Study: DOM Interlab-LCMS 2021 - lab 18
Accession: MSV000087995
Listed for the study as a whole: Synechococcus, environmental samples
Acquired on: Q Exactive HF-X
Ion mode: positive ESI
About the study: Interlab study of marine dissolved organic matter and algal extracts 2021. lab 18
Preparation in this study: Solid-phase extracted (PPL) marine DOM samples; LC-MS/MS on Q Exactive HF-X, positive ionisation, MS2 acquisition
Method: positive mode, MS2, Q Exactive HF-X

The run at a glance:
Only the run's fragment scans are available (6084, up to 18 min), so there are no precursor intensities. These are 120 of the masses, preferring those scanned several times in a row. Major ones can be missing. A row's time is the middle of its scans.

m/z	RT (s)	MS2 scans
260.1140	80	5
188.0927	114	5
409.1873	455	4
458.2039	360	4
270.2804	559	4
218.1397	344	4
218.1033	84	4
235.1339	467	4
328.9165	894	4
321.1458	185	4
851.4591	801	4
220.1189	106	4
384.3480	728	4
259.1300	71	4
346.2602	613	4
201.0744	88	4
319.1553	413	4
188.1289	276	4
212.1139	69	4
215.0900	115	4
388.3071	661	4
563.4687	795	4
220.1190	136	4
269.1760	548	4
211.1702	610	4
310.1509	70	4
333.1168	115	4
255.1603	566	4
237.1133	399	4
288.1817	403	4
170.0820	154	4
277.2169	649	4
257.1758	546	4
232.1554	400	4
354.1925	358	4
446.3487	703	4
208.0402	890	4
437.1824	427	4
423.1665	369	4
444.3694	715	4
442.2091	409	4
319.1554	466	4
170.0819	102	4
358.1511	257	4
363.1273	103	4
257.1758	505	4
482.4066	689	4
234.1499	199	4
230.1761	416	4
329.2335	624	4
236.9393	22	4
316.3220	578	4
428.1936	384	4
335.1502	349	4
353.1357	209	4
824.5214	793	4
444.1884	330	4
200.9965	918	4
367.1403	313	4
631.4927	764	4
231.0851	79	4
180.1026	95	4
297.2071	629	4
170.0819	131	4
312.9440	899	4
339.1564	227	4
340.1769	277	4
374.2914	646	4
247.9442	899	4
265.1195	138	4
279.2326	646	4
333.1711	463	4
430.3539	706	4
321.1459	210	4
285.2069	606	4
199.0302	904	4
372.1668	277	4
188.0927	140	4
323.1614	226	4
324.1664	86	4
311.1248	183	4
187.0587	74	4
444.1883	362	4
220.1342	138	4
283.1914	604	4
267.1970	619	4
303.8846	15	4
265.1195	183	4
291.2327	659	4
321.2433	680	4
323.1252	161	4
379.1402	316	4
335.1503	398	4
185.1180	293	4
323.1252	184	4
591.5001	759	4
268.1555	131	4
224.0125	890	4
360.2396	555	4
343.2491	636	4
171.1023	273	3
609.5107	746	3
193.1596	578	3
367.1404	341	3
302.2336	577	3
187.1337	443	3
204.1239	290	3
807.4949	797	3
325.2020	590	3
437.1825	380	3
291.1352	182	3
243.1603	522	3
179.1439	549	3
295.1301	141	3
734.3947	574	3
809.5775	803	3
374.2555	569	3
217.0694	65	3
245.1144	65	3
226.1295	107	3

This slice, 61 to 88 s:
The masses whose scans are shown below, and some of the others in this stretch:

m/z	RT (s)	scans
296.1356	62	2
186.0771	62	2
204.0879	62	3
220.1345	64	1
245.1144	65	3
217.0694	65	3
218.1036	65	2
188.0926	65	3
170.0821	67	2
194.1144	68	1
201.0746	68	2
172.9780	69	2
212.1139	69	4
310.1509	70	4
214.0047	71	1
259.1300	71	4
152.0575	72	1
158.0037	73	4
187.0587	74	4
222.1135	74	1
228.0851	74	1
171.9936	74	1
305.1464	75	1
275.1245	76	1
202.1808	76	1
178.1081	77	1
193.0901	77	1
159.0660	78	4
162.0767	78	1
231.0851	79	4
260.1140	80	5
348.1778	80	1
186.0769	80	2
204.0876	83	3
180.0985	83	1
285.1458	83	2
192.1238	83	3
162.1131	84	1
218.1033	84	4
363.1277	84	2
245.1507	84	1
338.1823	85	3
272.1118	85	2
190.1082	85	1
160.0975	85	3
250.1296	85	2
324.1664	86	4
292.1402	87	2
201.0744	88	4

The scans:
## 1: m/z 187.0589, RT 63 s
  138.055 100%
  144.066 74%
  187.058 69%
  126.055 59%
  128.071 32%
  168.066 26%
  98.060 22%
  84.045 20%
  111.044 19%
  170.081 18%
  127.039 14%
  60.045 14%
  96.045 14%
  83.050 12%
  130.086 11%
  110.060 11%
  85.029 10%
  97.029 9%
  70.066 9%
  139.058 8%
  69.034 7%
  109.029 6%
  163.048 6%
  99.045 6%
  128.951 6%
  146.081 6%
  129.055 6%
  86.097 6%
Best ion formula, uncertain: C6H12NaO5+. Much of the strong signal is not assigned to this ion.

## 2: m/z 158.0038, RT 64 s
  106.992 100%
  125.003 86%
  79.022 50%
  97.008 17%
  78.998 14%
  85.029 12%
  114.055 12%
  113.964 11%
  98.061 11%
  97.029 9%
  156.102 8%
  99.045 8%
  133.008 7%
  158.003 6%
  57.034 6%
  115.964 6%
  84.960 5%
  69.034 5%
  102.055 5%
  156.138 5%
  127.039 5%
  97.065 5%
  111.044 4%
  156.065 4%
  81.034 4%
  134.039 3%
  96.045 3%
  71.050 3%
By mass alone: 97.029 C5H5O2+, 85.029 C4H5O2+.

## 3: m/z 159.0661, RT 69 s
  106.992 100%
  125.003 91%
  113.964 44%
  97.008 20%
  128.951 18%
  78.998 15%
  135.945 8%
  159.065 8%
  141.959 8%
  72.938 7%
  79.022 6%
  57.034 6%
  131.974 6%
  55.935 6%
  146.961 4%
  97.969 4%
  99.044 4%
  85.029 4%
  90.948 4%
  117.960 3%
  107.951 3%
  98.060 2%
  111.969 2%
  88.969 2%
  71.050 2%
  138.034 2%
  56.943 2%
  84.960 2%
Best ion formula, uncertain: C7H11O4+. A better scan would help confirm this. Much of the strong signal is not assigned to this ion.

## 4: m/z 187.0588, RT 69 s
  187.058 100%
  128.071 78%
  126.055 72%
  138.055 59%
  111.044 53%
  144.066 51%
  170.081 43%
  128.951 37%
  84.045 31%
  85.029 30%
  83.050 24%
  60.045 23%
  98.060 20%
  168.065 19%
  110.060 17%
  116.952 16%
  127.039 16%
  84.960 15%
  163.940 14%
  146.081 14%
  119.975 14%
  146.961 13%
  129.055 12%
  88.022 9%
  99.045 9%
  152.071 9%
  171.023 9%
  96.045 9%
Best ion formula, uncertain: C6H12NaO5+. A better scan would help confirm this. Much of the strong signal is not assigned to this ion.

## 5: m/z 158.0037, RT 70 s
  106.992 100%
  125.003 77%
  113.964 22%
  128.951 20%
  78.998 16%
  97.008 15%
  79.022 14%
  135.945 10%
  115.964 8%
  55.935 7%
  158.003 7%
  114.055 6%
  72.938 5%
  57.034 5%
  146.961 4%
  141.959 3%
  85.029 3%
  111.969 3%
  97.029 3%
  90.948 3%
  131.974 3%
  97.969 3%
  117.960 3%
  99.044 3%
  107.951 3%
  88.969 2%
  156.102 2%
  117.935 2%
No annotation.

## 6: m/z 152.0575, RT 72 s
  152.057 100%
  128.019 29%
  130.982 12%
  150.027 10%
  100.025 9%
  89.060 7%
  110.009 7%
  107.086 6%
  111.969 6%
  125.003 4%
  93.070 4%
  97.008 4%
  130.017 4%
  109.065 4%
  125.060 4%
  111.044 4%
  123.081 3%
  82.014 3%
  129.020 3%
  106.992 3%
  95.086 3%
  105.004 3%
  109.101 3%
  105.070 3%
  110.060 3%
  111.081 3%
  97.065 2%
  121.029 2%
Best ion formula, uncertain: C5H6N5O+.

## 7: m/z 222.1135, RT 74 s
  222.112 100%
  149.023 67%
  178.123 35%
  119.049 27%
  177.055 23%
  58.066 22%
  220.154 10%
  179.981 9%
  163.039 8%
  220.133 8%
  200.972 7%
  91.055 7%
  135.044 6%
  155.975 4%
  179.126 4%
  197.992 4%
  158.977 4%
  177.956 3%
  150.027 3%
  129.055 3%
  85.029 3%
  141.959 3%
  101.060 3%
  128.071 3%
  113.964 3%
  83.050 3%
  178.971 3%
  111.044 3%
Composition C12H16NO3+; not identified further.
Chance of each structure for C12H16NO3 [M]+: C[N+](C)(C)CC(=O)c1ccc(C(=O)O)cc1 (in silico), p=0.10 | [2-(1,3-benzodioxol-5-yl)-2-oxoethyl]-trimethylazanium, C[N+](C)(C)CC(=O)c1ccc2c(c1)OCO2, p=0.03 | not listed, p=0.87

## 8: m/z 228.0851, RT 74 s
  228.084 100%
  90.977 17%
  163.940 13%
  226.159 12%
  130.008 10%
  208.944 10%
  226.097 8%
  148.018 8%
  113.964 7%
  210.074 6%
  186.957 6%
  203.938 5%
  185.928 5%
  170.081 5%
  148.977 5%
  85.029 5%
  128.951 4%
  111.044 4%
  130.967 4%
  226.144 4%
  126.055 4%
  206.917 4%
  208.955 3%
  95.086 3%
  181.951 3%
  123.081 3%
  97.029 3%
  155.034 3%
Neutral losses: H2O to 210.074. Best ion formula, uncertain: C8H15NNaO5+. Another ion of the same compound would help confirm this.

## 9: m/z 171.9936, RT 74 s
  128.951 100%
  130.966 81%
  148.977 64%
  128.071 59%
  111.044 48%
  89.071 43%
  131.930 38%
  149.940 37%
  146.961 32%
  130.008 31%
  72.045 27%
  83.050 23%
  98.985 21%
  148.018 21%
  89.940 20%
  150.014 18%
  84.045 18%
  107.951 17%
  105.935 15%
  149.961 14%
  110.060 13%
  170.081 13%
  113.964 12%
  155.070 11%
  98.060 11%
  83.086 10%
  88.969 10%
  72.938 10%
Reads as inorganic or metal-containing ion. A better scan would help confirm this.

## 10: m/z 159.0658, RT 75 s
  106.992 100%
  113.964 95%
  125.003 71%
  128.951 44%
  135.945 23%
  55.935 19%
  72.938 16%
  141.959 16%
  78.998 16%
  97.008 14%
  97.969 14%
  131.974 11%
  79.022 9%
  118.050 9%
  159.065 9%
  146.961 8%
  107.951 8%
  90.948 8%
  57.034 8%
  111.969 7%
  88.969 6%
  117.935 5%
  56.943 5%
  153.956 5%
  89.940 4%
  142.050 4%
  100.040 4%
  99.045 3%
Best ion formula, uncertain: C7H11O4+. A better scan would help confirm this. Much of the strong signal is not assigned to this ion.

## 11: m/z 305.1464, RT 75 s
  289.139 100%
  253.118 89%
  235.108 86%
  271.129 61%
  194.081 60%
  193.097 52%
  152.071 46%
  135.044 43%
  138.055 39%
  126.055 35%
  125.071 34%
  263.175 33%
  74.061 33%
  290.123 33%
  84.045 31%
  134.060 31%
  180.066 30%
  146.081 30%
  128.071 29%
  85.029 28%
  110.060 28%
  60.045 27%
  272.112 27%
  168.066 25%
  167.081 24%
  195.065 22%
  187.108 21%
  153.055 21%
By mass alone: 146.081 C6H12NO3+, 85.029 C4H5O2+, 84.045 C4H6NO+, 74.061 C3H8NO+, 60.045 C2H6NO+.

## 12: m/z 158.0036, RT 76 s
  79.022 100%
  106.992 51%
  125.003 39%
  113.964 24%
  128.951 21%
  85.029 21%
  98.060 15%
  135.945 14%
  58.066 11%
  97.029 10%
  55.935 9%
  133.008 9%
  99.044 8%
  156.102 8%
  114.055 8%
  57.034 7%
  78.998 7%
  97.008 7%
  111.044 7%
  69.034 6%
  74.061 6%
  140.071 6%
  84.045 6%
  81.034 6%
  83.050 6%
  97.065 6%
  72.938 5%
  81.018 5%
By mass alone: 97.029 C5H5O2+, 85.029 C4H5O2+, 81.034 C5H5O+.

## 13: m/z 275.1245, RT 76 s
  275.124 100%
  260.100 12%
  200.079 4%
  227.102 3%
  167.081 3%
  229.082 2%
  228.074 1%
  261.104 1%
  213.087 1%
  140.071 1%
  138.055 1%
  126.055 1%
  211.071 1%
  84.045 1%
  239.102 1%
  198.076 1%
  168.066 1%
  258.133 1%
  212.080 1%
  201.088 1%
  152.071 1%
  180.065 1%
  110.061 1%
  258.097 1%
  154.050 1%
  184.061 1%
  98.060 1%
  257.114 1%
C11H19N2O6+; most likely C11H18N2O6 as [M+H]+. No structure assigned.

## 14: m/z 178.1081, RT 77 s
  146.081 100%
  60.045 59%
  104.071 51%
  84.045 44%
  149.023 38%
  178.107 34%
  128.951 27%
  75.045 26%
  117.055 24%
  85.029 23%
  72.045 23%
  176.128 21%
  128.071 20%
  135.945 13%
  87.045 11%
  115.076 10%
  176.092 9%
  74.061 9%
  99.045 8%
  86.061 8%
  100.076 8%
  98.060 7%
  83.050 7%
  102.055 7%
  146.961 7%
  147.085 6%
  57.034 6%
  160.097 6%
C7H16NO4+; most likely C7H15NO4 as [M+H]+. No structure assigned. Class: Organooxygen compounds.

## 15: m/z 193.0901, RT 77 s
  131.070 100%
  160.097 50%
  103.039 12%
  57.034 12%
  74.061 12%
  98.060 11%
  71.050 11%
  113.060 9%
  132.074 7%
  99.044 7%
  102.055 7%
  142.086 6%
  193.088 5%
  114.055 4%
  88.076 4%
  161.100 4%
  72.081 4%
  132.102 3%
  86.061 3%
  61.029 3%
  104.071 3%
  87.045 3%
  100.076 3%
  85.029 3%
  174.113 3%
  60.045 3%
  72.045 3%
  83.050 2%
C8H17O3S+; most likely C8H17O3S as [M]+. No structure assigned.

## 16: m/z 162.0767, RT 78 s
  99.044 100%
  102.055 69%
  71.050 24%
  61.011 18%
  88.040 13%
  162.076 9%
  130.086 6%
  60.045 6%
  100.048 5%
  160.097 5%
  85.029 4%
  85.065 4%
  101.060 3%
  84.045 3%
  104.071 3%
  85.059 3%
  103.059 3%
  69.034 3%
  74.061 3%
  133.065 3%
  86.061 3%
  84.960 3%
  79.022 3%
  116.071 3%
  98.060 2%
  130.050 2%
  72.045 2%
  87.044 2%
Composition C6H12NO4+; not identified further.

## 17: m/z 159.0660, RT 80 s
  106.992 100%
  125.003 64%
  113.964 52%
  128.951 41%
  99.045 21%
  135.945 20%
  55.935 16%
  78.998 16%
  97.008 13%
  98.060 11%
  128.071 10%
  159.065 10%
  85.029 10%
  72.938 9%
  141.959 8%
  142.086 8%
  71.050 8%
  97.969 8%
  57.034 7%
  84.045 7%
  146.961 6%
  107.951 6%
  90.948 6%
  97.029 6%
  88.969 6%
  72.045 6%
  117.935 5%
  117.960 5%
Neutral losses: C2H4O2 to 99.045. Best ion formula, uncertain: C7H11O4+. Another ion of the same compound would help confirm this. Much of the strong signal is not assigned to this ion.

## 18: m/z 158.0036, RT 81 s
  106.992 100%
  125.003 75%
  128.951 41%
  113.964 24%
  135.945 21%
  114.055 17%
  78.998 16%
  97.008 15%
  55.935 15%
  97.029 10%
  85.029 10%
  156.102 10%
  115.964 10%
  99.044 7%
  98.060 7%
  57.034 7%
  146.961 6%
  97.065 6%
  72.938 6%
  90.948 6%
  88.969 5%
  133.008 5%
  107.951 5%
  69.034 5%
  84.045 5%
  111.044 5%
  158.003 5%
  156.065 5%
By mass alone: 97.029 C5H5O2+, 85.029 C4H5O2+.

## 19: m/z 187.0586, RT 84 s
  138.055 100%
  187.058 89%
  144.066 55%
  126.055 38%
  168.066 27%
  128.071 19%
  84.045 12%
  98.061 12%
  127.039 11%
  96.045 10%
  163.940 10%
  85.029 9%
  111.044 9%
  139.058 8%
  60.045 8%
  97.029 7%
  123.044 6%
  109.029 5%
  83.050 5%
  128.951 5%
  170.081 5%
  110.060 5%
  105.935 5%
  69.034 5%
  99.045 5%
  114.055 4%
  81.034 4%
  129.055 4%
Best ion formula, uncertain: C6H12NaO5+. Much of the strong signal is not assigned to this ion.

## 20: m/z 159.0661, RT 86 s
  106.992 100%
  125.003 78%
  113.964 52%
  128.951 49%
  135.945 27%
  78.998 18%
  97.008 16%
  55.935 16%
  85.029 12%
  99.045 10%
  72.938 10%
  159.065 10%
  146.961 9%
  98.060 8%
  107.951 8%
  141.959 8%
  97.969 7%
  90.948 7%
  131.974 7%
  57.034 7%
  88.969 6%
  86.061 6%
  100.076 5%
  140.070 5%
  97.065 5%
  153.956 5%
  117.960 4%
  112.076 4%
Neutral losses: C2H4O2 to 99.045. Best ion formula, uncertain: C7H11O4+. Another ion of the same compound would help confirm this. Much of the strong signal is not assigned to this ion.

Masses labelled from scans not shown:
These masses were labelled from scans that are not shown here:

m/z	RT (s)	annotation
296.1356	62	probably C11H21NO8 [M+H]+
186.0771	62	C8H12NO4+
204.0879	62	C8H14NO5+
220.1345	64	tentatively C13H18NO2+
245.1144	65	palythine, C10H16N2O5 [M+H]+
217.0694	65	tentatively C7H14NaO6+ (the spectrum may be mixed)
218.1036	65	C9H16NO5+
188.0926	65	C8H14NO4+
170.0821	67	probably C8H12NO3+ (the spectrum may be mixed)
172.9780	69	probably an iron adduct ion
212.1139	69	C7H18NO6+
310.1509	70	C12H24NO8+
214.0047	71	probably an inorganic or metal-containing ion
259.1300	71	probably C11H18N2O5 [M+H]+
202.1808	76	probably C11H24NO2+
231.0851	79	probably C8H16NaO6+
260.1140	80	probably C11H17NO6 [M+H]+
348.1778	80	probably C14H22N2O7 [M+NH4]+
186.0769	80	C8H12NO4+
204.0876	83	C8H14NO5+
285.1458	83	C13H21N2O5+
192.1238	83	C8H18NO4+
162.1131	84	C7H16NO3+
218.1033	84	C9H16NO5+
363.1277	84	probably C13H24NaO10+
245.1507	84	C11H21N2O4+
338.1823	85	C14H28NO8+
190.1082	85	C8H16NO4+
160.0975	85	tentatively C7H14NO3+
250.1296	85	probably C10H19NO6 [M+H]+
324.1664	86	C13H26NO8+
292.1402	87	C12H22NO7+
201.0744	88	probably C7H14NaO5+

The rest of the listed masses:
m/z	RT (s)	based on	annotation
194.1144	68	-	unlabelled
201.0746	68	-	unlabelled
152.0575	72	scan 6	tentatively C5H6N5O+
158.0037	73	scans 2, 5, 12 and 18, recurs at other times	unlabelled (perhaps background, or a peak's tail)
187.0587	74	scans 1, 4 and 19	tentatively C6H12NaO5+ (the spectrum may be mixed)
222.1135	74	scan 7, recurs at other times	C12H16NO3+ (perhaps background, or a peak's tail)
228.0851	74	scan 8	tentatively C8H15NNaO5+
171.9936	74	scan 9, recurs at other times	probably an inorganic or metal-containing ion (perhaps background, or a peak's tail)
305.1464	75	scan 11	unlabelled
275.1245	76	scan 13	probably C11H18N2O6 [M+H]+
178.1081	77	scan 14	probably C7H15NO4 [M+H]+
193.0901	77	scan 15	probably C8H17O3S [M]+
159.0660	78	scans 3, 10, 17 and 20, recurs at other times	tentatively C7H11O4+ (the spectrum may be mixed) (perhaps background, or a peak's tail)
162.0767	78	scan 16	C6H12NO4+
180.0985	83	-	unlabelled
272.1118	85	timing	probably [M+Na]+ of the molecule that gives 250.1296 (C10H19NO6)

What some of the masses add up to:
- At 85 s, 2 masses probably come from one molecule, C10H19NO6: 250.1296 [M+H]+ and 272.1118 [M+Na]+.